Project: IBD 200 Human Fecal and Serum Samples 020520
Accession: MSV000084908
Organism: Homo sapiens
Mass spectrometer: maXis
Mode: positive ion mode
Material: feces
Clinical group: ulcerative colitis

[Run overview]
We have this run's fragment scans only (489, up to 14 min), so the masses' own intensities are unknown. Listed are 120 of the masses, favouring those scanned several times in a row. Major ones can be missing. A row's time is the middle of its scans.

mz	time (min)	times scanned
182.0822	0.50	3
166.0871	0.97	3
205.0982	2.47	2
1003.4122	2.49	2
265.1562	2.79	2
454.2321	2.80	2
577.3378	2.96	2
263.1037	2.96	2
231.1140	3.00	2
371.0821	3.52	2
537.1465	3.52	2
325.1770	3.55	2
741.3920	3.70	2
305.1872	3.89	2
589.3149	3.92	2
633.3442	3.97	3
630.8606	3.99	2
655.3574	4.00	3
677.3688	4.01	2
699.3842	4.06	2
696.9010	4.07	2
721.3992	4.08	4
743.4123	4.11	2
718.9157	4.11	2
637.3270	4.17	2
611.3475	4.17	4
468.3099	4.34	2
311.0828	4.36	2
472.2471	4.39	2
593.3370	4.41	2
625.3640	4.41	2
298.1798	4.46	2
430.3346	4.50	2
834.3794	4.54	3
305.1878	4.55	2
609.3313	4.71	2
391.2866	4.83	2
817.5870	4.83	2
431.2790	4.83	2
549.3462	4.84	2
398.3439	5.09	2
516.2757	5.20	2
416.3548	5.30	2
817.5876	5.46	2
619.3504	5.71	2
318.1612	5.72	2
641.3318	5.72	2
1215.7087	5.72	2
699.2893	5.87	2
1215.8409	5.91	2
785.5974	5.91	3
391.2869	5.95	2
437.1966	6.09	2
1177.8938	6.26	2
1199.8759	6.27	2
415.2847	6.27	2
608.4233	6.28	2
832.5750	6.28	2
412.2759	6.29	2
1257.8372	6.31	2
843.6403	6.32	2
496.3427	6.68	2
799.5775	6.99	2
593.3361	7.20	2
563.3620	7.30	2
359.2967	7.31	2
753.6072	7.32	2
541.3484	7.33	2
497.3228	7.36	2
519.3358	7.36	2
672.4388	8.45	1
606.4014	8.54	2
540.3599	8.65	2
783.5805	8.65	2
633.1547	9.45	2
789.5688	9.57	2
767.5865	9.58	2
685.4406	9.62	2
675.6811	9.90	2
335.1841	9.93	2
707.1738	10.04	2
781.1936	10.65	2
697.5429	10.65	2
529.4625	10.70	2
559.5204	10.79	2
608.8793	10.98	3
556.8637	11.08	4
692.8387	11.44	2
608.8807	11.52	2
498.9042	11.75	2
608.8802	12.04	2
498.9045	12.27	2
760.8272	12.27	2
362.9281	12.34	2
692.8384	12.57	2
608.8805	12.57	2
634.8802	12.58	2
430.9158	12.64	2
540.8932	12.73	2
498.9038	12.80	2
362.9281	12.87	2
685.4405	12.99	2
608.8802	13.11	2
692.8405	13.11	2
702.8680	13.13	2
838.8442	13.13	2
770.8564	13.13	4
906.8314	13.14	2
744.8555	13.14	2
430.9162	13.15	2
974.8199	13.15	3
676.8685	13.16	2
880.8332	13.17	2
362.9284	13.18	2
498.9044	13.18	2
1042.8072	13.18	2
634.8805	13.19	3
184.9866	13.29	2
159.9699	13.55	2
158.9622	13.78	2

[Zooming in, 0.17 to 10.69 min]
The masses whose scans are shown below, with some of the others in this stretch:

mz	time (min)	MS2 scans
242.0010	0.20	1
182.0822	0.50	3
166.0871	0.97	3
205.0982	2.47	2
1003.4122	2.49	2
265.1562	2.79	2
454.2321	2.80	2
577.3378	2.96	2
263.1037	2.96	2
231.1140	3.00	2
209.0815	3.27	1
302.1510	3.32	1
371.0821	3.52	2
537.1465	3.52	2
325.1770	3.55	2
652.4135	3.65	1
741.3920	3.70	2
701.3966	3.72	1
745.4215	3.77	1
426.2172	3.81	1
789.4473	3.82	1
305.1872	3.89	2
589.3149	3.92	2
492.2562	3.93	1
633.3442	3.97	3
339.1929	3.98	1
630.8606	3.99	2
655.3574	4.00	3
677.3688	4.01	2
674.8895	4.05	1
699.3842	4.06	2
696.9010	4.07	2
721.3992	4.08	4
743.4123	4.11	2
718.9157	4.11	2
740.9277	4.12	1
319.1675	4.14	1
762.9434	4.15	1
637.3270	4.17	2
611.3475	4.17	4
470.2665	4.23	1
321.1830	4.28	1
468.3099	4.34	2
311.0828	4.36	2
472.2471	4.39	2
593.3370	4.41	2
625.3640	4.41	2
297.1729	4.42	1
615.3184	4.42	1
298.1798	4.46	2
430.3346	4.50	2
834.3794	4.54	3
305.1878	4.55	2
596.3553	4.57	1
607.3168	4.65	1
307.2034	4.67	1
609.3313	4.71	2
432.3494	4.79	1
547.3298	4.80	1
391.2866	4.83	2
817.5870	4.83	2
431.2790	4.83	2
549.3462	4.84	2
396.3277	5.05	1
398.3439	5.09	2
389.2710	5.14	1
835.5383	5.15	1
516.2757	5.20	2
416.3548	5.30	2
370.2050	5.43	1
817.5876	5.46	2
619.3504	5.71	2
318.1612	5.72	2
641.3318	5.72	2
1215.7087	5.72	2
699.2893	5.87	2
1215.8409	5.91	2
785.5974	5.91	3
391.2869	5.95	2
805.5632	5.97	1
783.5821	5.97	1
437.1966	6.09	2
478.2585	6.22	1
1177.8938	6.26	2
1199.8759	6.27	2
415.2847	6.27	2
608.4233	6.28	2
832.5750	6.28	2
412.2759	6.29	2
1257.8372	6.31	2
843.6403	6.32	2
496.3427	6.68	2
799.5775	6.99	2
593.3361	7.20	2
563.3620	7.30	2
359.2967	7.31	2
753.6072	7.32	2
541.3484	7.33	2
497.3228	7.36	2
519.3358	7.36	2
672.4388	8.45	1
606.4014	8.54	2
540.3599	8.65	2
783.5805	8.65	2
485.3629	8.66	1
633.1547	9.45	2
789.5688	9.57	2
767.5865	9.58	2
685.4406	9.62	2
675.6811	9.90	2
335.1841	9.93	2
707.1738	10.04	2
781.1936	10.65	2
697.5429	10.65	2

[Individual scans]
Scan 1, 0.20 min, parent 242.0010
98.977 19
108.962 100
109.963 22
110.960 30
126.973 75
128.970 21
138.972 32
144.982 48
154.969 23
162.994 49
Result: Reads as inorganic or metal-containing ion. Estimated probability 0.80.

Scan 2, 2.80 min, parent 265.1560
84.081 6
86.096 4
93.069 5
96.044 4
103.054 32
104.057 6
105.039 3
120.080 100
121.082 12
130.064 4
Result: Likely Phenylalanylvaline, CC(C)C(NC(=O)C(N)Cc1ccccc1)C(=O)O or a close isomer (C14H20N2O3, [M+H]+). Estimated probability 0.75. Class: Carboxylic acids and derivatives.
Peak formulas, by exact mass:
- 84.081: C5H10N+
- 93.069: C7H9+
- 96.044: C5H6NO+
- 103.054: C8H7+
- 120.080: C8H10N+

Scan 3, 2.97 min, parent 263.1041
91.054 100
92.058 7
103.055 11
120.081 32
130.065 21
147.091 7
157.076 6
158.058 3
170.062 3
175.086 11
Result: [M+H]+ of C13H14N2O4; a weak lead is O=C(O)CC1NC(=O)C(Cc2ccccc2)NC1=O or something close to it. Estimated probability 0.68. Class: Carboxylic acids and derivatives.
Peak formulas, by exact mass:
- 91.054: C7H7+
- 103.055: C8H7+
- 120.081: C8H10N+
- 130.065: C9H8N+
- 147.091: C9H11N2+
- 157.076: C10H9N2+
- 175.086: C10H11N2O+ (loss of C3H4O3)

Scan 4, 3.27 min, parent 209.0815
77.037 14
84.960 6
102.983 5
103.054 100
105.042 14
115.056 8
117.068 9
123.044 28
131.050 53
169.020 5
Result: Best ion formula, uncertain: C11H13O4+. This spectrum alone may not be enough to confirm it. Estimated probability 0.62.
Peak formulas, by exact mass:
- 103.054: C8H7+
- 123.044: C7H7O2+ (loss of C4H6O2)
- 131.050: C9H7O+ (loss of C2H6O3)
Possible structures (probability):
- 5-(3,4-Dihydroxybenzyl)-4,5-dihydrofuran-2(3H)-one, O=C1CCC(Cc2ccc(O)c(O)c2)O1 as [M+H]+ (9%)
- 4-Hydroxy-(3',4'-dihydroxyphenyl)-valeric acid, O=C(O)CCC(O)Cc1ccc(O)c(O)c1 as [M+H-H2O]+ (3%)
- none of these (88%)

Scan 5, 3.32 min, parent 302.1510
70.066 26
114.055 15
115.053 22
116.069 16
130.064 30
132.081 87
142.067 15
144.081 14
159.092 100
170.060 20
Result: Likely trp-pro, NC(Cc1c[nH]c2ccccc12)C(=O)N1CCCC1C(=O)O or a close isomer (C16H19N3O3, [M+H]+). Estimated probability 0.83. Class: Carboxylic acids and derivatives.
Peak formulas, by exact mass:
- 70.066: C4H8N+
- 114.055: C5H8NO2+
- 115.053: C9H7+
- 130.064: C9H8N+
- 132.081: C9H10N+
- 144.081: C10H10N+
- 159.092: C10H11N2+
- 170.060: C11H8NO+

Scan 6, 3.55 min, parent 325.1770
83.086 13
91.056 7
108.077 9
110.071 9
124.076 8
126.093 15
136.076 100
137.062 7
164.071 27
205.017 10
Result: Best ion formula, uncertain: C16H25N2O5+. This spectrum alone may not be enough to confirm it. Estimated probability 0.53.
Peak formulas, by exact mass:
- 83.086: C6H11+
- 124.076: C7H10NO+
- 136.076: C8H10NO+
- 164.071: C9H10NO2+

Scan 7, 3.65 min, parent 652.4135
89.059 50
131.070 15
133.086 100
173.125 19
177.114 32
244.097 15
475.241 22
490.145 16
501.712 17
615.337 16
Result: Best ion formula, uncertain: C28H62NO15+. Estimated probability 0.89. Class: Organooxygen compounds. A better scan would help confirm this.
Peak formulas, by exact mass:
- 89.059: C4H9O2+
- 131.070: C6H11O3+
- 133.086: C6H13O3+
- 177.114: C11H15NO+•
- 244.097: C14H14NO3+

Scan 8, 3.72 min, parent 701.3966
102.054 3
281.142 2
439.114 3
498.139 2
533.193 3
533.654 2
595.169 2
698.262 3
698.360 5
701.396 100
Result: Composition C30H62NaO16+; not identified further. Another ion of the same compound would help confirm this.

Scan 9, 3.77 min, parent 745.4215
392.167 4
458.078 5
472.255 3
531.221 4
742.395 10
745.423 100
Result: Best ion formula, uncertain: C32H66NaO17+. Another ion of the same compound would help confirm this.

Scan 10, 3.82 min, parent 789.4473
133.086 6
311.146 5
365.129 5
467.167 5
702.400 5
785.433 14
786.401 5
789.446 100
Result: Best ion formula, uncertain: C34H70NaO18+. A better scan would help confirm this.

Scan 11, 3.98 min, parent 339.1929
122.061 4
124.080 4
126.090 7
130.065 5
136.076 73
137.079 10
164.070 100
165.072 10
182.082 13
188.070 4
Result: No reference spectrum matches. Formula candidates: C17H27N2O5+ 0.11. Small ions: 136.076 C8H10NO+. Commonly read as 136.076 (tyrosine immonium), though other structures fit.

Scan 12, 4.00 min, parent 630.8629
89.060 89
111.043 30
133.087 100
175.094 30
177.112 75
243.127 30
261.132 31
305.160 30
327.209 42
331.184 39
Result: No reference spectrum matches. No formula scored well. Small ions: 89.060 C4H9O2+. Commonly read as 89.060 (polyethylene glycol unit), though other structures fit.

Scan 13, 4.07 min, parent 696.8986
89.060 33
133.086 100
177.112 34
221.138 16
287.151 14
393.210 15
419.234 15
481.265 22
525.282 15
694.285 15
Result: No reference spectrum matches. No formula scored well. Small ions: 133.086 C6H13O3+, 89.060 C4H9O2+. Commonly read as 133.086 (polyethylene glycol unit), 89.060 (polyethylene glycol unit), though other structures fit.

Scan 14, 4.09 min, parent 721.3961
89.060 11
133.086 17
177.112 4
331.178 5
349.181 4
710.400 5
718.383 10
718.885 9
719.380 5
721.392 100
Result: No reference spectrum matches. No formula scored well. Small ions: 133.086 C6H13O3+, 89.060 C4H9O2+. Commonly read as 133.086 (polyethylene glycol unit), 89.060 (polyethylene glycol unit), though other structures fit.

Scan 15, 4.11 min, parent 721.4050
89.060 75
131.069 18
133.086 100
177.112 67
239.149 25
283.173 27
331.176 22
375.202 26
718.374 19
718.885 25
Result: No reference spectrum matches. No formula scored well. Small ions: 133.086 C6H13O3+, 89.060 C4H9O2+. Commonly read as 133.086 (polyethylene glycol unit), 89.060 (polyethylene glycol unit), though other structures fit.

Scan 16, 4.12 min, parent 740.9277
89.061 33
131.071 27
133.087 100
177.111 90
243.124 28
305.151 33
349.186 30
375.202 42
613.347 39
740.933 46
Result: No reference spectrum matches. No formula scored well. Small ions: 131.071 C6H11O3+.

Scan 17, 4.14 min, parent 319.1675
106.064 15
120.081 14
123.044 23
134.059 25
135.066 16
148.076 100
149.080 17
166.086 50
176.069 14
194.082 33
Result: C17H23N2O4+; most likely C17H22N2O4 as [M+H]+. No structure assigned. A better scan would help confirm this. Estimated probability 0.86.
Peak formulas, by exact mass:
- 120.081: C8H10N+
- 123.044: C7H7O2+
- 134.059: C8H8NO+
- 148.076: C9H10NO+
- 166.086: C9H12NO2+
- 194.082: C10H12NO3+

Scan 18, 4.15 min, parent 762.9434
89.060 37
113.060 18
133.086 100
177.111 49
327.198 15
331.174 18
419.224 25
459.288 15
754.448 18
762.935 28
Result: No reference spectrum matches. No formula scored well. Small ions: 133.086 C6H13O3+, 113.060 C6H9O2+, 89.060 C4H9O2+. Commonly read as 133.086 (polyethylene glycol unit), 89.060 (polyethylene glycol unit), though other structures fit.

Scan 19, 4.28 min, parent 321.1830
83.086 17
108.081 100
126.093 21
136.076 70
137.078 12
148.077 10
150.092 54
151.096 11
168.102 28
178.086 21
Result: C17H25N2O4+; most likely C17H24N2O4 as [M+H]+. No structure assigned. A better scan would help confirm this. Estimated probability 0.84.
Peak formulas, by exact mass:
- 83.086: C6H11+
- 108.081: C7H10N+
- 136.076: C8H10NO+
- 150.092: C9H12NO+
- 168.102: C9H14NO2+
- 178.086: C10H12NO2+

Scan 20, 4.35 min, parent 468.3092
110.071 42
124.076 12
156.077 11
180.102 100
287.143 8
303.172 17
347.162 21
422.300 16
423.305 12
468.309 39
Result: Best ion formula, uncertain: C24H42N3O6+. Estimated probability 0.77.
Peak formulas, by exact mass:
- 110.071: C5H8N3+
- 124.076: C7H10NO+
- 156.077: C6H10N3O2+
- 180.102: C10H14NO2+
- 468.309: C24H42N3O6+ (precursor)

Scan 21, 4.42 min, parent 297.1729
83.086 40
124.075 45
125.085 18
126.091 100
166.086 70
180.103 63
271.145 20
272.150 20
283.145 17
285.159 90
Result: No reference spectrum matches. No formula scored well. Small ions: 126.091 C7H12NO+, 124.075 C7H10NO+.

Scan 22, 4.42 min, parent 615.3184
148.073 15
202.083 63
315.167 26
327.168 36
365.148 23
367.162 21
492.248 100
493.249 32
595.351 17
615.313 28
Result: Tentatively Urobilinogen, CCC1=C(C)C(Cc2[nH]c(Cc3[nH]c(CC4NC(=O)C(C)=C4CC)c(C)c3CCC(=O)O)c(CCC(=O)O)c2C)NC1=O (C33H44N4O6, [M+Na]+). Estimated probability 0.52. Class: Tetrapyrroles and derivatives.
Peak formulas, by exact mass:
- 202.083: C10H13NNaO2+
- 327.168: C17H24N2NaO3+
- 365.148: C19H22N2NaO4+
- 367.162: C16H23N4O6+
- 615.313: C33H44N4NaO6+ (precursor)
Possible structures for C33H44N4O6 [M+Na]+ (probability):
- Urobilinogen, CCC1=C(C)C(Cc2[nH]c(Cc3[nH]c(CC4NC(=O)C(C)=C4CC)c(C)c3CCC(=O)O)c(CCC(=O)O)c2C)NC1=O (52%)
- CCC1=C(C)C(Cc2[nH]c(Cc3[nH]c(CC4NC(=O)C(CC)=C4C)c(C)c3CCC(=O)O)c(CCC(=O)O)c2C)NC1=O (7%)
- none of these (41%)

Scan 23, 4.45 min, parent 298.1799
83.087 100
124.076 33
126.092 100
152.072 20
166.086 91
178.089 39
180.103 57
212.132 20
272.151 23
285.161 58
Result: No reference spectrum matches. No formula scored well. Small ions: 126.092 C7H12NO+, 124.076 C7H10NO+.

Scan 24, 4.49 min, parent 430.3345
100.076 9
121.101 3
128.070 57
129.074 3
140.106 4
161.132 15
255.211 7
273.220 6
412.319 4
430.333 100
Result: C27H44NO3+; most likely C27H43NO3 as [M+H]+. No structure assigned. Estimated probability 0.85. Class: Steroids and steroid derivatives.
Peak formulas, by exact mass:
- 100.076: C5H10NO+
- 121.101: C9H13+
- 128.070: C6H10NO2+
- 140.106: C8H14NO+
- 161.132: C12H17+
- 255.211: C19H27+
- 430.333: C27H44NO3+ (precursor)

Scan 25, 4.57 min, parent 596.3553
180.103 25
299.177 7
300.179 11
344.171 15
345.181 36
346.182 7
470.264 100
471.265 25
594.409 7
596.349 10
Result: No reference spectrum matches. No formula scored well.

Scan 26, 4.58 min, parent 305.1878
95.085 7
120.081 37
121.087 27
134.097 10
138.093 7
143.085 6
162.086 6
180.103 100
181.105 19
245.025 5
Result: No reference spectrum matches. No formula scored well. Small ions: 134.097 C9H12N+, 120.081 C8H10N+, 95.085 C7H11+. Commonly read as 120.081 (phenylalanine immonium), though other structures fit.

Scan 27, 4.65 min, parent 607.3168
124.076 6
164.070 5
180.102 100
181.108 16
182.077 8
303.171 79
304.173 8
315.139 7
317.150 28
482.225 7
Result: C33H43N4O7+; most likely C33H42N4O7 as [M+H]+. No structure assigned. Estimated probability 0.87. Class: Tetrapyrroles and derivatives.
Peak formulas, by exact mass:
- 124.076: C7H10NO+
- 164.070: C9H10NO2+
- 180.102: C10H14NO2+
- 182.077: C4H12N3O5+
- 303.171: C17H23N2O3+
- 315.139: C22H19O2+
- 317.150: C17H21N2O4+

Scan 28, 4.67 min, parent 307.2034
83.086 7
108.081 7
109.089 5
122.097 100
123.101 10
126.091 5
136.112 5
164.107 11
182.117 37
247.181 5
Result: Best ion formula, uncertain: C17H27N2O3+. Estimated probability 0.51.
Peak formulas, by exact mass:
- 83.086: C6H11+
- 108.081: C7H10N+
- 122.097: C8H12N+
- 126.091: C7H12NO+
- 136.112: C9H14N+
- 164.107: C10H14NO+
- 182.117: C10H16NO2+
- 247.181: C15H23N2O+ (loss of C2H4O2)

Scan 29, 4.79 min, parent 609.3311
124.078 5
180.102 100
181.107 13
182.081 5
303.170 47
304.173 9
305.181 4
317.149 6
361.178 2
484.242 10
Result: C33H45N4O7+; most likely C33H44N4O7 as [M+H]+. No structure assigned. Estimated probability 0.86. Class: Tetrapyrroles and derivatives.
Peak formulas, by exact mass:
- 180.102: C10H14NO2+
- 182.081: C9H12NO3+
- 303.170: C17H23N2O3+
- 305.181: C12H25N4O5+
- 317.149: C17H21N2O4+

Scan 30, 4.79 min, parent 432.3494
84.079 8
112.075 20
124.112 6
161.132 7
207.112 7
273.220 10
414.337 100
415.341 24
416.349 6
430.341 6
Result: Best ion formula, uncertain: C27H46NO3+. A better scan would help confirm this. Estimated probability 0.75.
Peak formulas, by exact mass:
- 112.075: C6H10NO+
- 124.112: C8H14N+
- 161.132: C12H17+
- 273.220: C19H29O+
- 414.337: C27H44NO2+ (loss of H2O)

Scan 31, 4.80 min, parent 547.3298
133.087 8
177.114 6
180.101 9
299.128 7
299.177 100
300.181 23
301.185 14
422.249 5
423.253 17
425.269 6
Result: C32H43N4O4+; most likely C32H42N4O4 as [M+H]+. No structure assigned.

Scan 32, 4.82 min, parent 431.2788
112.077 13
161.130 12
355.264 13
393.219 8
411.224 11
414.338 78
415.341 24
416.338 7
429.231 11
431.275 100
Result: Best ion formula, uncertain: C24H40NaO5+. A better scan would help confirm this. Some main peaks are unassigned, so the spectrum may be mixed.

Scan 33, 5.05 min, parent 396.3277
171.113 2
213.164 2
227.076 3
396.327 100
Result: Best ion formula, uncertain: C27H42NO+. A better scan would help confirm this.

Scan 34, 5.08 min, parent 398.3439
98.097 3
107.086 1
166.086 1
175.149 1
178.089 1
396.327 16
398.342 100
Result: Composition C27H44NO+; not identified further.

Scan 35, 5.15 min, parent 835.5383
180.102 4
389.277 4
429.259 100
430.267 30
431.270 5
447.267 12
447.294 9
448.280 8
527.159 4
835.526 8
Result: Composition C48H76NaO10+; not identified further.

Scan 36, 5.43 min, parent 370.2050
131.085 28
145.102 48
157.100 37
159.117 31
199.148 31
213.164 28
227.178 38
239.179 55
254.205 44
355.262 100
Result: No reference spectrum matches. No formula scored well. Small ions: 159.117 C12H15+.

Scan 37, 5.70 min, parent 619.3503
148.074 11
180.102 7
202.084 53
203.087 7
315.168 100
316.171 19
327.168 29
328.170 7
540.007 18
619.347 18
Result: Likely Stercobilinogen, CCC1C(=O)NC(Cc2[nH]c(Cc3[nH]c(CC4NC(=O)C(C)C4CC)c(C)c3CCC(=O)O)c(CCC(=O)O)c2C)C1C (C33H48N4O6, [M+Na]+). Estimated probability 0.71.
Peak formulas, by exact mass:
- 148.074: C7H11NNaO+
- 180.102: C10H14NO2+
- 202.084: C10H13NNaO2+
- 315.168: C16H24N2NaO3+
- 327.168: C17H24N2NaO3+
- 619.347: C33H48N4NaO6+ (precursor)
Possible structures for C33H48N4O6 [M+Na]+ (probability):
- Stercobilinogen, CCC1C(=O)NC(Cc2[nH]c(Cc3[nH]c(CC4NC(=O)C(C)C4CC)c(C)c3CCC(=O)O)c(CCC(=O)O)c2C)C1C (71%)
- none of these (29%)

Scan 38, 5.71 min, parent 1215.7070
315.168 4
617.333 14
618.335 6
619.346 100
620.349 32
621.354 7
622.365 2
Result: Comes out with scan 37, and together they fit one molecule, C33H48N4O6, as [M+Na]+ there and [2M+Na]+ here. That would make the ion C66H96N8NaO12+.

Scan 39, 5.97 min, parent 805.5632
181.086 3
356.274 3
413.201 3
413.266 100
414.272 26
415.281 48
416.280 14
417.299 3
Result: [M+Na]+ of C48H78O8; a weak lead is CC(CCC(=O)O)C1CCC2C3C(O)CC4CC(OC(=O)CCC(C)C5CCC6C7C(O)CC8CC(O)CCC8(C)C7CC(O)C56C)CCC4(C)C3CCC12C or something close to it. Another ion of the same compound would help confirm this. Estimated probability 0.50.
Peak formulas, by exact mass:
- 413.266: C24H38NaO4+

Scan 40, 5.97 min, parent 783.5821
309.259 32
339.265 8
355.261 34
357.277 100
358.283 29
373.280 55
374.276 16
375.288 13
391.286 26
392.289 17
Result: Appears at about the same time as scan 39, and the two masses fit one molecule, C48H78O8, as [M+Na]+ there and [M+H]+ here. That would make the ion C48H79O8+.

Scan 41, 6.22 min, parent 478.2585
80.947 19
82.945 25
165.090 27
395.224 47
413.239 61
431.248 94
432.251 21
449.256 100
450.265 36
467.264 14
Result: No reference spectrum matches. No formula scored well.

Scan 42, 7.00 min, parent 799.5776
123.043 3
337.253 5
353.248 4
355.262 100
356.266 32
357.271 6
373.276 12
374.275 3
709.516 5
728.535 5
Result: [M+H]+ of C48H78O9; a weak lead is CC(CCC(=O)OC1CCC2(C)C(C1)CC(O)C1C2CC(O)C2(C)C(C(C)CCC(=O)O)CCC12)C1CCC2C3C(O)CC4CC(O)CCC4(C)C3CC(O)C12C or something close to it. Estimated probability 0.51.
Peak formulas, by exact mass:
- 337.253: C24H33O+
- 353.248: C24H33O2+
- 355.262: C24H35O2+
Possible structures for C48H78O9 [M+H]+ (probability):
- CC(CCC(=O)OC1CCC2(C)C(C1)CC(O)C1C2CC(O)C2(C)C(C(C)CCC(=O)O)CCC12)C1CCC2C3C(O)CC4CC(O)CCC4(C)C3CC(O)C12C (26%)
- CC(CCC(=O)OC(=O)CCC(C)C1CCC2C3C(O)CC4CC(O)CCC4(C)C3CC(O)C12C)C1CCC2C3C(O)CC4CC(O)CCC4(C)C3CC(O)C12C (26%)
- none of these (48%)

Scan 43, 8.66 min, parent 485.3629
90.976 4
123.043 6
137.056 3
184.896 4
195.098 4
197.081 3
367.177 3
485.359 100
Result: Composition C29H50NaO4+; not identified further. Another ion of the same compound would help confirm this.

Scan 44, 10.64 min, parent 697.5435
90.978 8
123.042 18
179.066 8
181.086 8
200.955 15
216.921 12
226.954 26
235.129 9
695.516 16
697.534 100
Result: Best ion formula, uncertain: C42H74NaO6+. Another ion of the same compound would help confirm this.

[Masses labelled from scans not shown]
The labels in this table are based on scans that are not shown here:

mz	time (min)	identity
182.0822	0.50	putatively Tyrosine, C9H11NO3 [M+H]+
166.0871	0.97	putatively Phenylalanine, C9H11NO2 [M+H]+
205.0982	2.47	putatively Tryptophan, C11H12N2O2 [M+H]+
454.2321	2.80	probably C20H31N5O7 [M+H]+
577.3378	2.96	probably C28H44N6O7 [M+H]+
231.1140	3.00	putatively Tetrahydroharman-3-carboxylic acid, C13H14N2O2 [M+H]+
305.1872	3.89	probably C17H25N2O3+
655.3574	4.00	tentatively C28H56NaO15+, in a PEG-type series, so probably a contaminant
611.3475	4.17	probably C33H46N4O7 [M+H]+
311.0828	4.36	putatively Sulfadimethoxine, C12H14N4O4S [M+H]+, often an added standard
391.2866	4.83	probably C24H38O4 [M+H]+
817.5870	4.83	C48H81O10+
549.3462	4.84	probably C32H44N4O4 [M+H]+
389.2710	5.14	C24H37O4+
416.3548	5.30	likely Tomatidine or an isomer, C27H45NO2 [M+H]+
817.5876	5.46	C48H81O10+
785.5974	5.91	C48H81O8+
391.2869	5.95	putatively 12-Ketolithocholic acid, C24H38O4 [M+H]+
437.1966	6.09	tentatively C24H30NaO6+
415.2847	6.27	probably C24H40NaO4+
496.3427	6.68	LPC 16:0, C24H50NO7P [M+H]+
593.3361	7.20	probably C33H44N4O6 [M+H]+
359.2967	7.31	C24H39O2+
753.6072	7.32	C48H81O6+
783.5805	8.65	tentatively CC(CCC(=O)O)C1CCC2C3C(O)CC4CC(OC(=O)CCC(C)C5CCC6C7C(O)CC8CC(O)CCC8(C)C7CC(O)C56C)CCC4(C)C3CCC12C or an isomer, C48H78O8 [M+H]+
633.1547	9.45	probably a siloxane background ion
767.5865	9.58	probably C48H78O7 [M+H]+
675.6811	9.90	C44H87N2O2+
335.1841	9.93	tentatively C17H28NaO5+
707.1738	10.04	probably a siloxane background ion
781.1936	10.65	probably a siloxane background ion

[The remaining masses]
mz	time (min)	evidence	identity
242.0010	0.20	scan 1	probably an inorganic or metal-containing ion
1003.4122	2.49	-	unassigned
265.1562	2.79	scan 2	likely Phenylalanylvaline or an isomer, C14H20N2O3 [M+H]+
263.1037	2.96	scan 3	tentatively O=C(O)CC1NC(=O)C(Cc2ccccc2)NC1=O or an isomer, C13H14N2O4 [M+H]+
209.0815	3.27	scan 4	tentatively C11H13O4+
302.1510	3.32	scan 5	likely trp-pro or an isomer, C16H19N3O3 [M+H]+
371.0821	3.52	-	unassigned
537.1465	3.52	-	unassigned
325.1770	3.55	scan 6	tentatively C16H25N2O5+
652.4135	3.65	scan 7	tentatively C28H62NO15+
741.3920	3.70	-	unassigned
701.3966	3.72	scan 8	probably C30H62NaO16+
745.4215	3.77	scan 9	tentatively C32H66NaO17+
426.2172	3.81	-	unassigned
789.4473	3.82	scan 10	tentatively C34H70NaO18+
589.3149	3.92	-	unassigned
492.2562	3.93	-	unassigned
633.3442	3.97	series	likely a PEG-type polymer or detergent, one of a series with steps of C2H4O
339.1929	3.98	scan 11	unassigned
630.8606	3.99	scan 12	unassigned
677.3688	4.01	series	likely a PEG-type polymer or detergent, one of a series with steps of C2H4O
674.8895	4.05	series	likely a PEG-type polymer or detergent, one of a series with steps of C2H4O
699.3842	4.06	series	likely a PEG-type polymer or detergent, one of a series with steps of C2H4O
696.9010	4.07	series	likely a PEG-type polymer or detergent, one of a series with steps of C2H4O
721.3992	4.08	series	likely a PEG-type polymer or detergent, one of a series with steps of C2H4O
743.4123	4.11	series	likely a PEG-type polymer or detergent, one of a series with steps of C2H4O
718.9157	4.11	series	likely a PEG-type polymer or detergent, one of a series with steps of C2H4O
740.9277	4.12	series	likely a PEG-type polymer or detergent, one of a series with steps of C2H4O
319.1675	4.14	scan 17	probably C17H22N2O4 [M+H]+
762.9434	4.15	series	likely a PEG-type polymer or detergent, one of a series with steps of C2H4O
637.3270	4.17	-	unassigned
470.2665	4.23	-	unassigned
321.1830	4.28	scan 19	probably C17H24N2O4 [M+H]+
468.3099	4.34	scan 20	tentatively C24H42N3O6+
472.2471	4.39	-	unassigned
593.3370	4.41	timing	probably [M+H]+ of the molecule that gives 615.3184 (tentatively Urobilinogen)
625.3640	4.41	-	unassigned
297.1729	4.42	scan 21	unassigned
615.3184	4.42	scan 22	tentatively Urobilinogen, C33H44N4O6 [M+Na]+
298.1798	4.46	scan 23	unassigned
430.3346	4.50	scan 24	probably C27H43NO3 [M+H]+
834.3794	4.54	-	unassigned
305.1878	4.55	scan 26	unassigned
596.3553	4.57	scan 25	unassigned
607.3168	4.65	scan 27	probably C33H42N4O7 [M+H]+
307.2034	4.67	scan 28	tentatively C17H27N2O3+
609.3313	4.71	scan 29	probably C33H44N4O7 [M+H]+
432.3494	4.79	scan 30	tentatively C27H46NO3+
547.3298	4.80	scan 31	probably C32H42N4O4 [M+H]+
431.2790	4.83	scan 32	tentatively C24H40NaO5+ (the spectrum may be mixed)
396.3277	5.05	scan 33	tentatively C27H42NO+
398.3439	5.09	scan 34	probably C27H44NO+
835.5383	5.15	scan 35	probably C48H76NaO10+
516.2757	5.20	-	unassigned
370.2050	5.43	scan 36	unassigned
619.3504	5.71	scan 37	likely Stercobilinogen, C33H48N4O6 [M+Na]+
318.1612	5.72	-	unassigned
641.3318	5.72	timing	probably [M+2Na-H]+ of the molecule that gives 619.3504 (likely Stercobilinogen)
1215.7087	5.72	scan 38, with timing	probably [2M+Na]+ of the molecule that gives 619.3504 (likely Stercobilinogen)
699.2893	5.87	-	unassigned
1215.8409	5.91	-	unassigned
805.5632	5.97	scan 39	tentatively CC(CCC(=O)O)C1CCC2C3C(O)CC4CC(OC(=O)CCC(C)C5CCC6C7C(O)CC8CC(O)CCC8(C)C7CC(O)C56C)CCC4(C)C3CCC12C or an isomer, C48H78O8 [M+Na]+
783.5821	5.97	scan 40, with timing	probably [M+H]+ of the molecule that gives 805.5632 (C48H78O8)
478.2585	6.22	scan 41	unassigned
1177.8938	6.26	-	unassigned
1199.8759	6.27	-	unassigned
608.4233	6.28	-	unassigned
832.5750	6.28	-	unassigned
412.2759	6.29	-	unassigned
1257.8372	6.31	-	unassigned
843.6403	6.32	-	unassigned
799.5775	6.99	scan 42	tentatively CC(CCC(=O)OC1CCC2(C)C(C1)CC(O)C1C2CC(O)C2(C)C(C(C)CCC(=O)O)CCC12)C1CCC2C3C(O)CC4CC(O)CCC4(C)C3CC(O)C12C or an isomer, C48H78O9 [M+H]+
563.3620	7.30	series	likely a PEG-type polymer or detergent, one of a series with steps of C2H4O
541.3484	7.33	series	likely a PEG-type polymer or detergent, one of a series with steps of C2H4O
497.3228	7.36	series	likely a PEG-type polymer or detergent, one of a series with steps of C2H4O
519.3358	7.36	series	likely a PEG-type polymer or detergent, one of a series with steps of C2H4O
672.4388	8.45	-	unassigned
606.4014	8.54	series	likely a PEG-type polymer or detergent, one of a series with steps of C2H4O
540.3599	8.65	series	likely a PEG-type polymer or detergent, one of a series with steps of C2H4O
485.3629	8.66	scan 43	probably C29H50NaO4+
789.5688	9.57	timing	probably [M+Na]+ of the molecule that gives 767.5865 (C48H78O7)
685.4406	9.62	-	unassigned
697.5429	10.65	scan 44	tentatively C42H74NaO6+

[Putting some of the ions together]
- At 4.42 min, 2 masses probably come from one molecule, tentatively Urobilinogen (C33H44N4O6): 615.3184 [M+Na]+ and 593.3370 [M+H]+.
- At 5.71 min, 3 masses probably come from one molecule, likely Stercobilinogen (C33H48N4O6): 619.3504 [M+Na]+, 641.3318 [M+2Na-H]+ and 1215.7087 [2M+Na]+.
- At 5.97 min, 2 masses probably come from one molecule, tentatively CC(CCC(=O)O)C1CCC2C3C(O)CC4CC(OC(=O)CCC(C)C5CCC6C7C(O)CC8CC(O)CCC8(C)C7CC(O)C56C)CCC4(C)C3CCC12C or an isomer (C48H78O8): 805.5632 [M+Na]+ and 783.5821 [M+H]+.
- At 9.58 min, 2 masses probably come from one molecule, C48H78O7: 767.5865 [M+H]+ and 789.5688 [M+Na]+.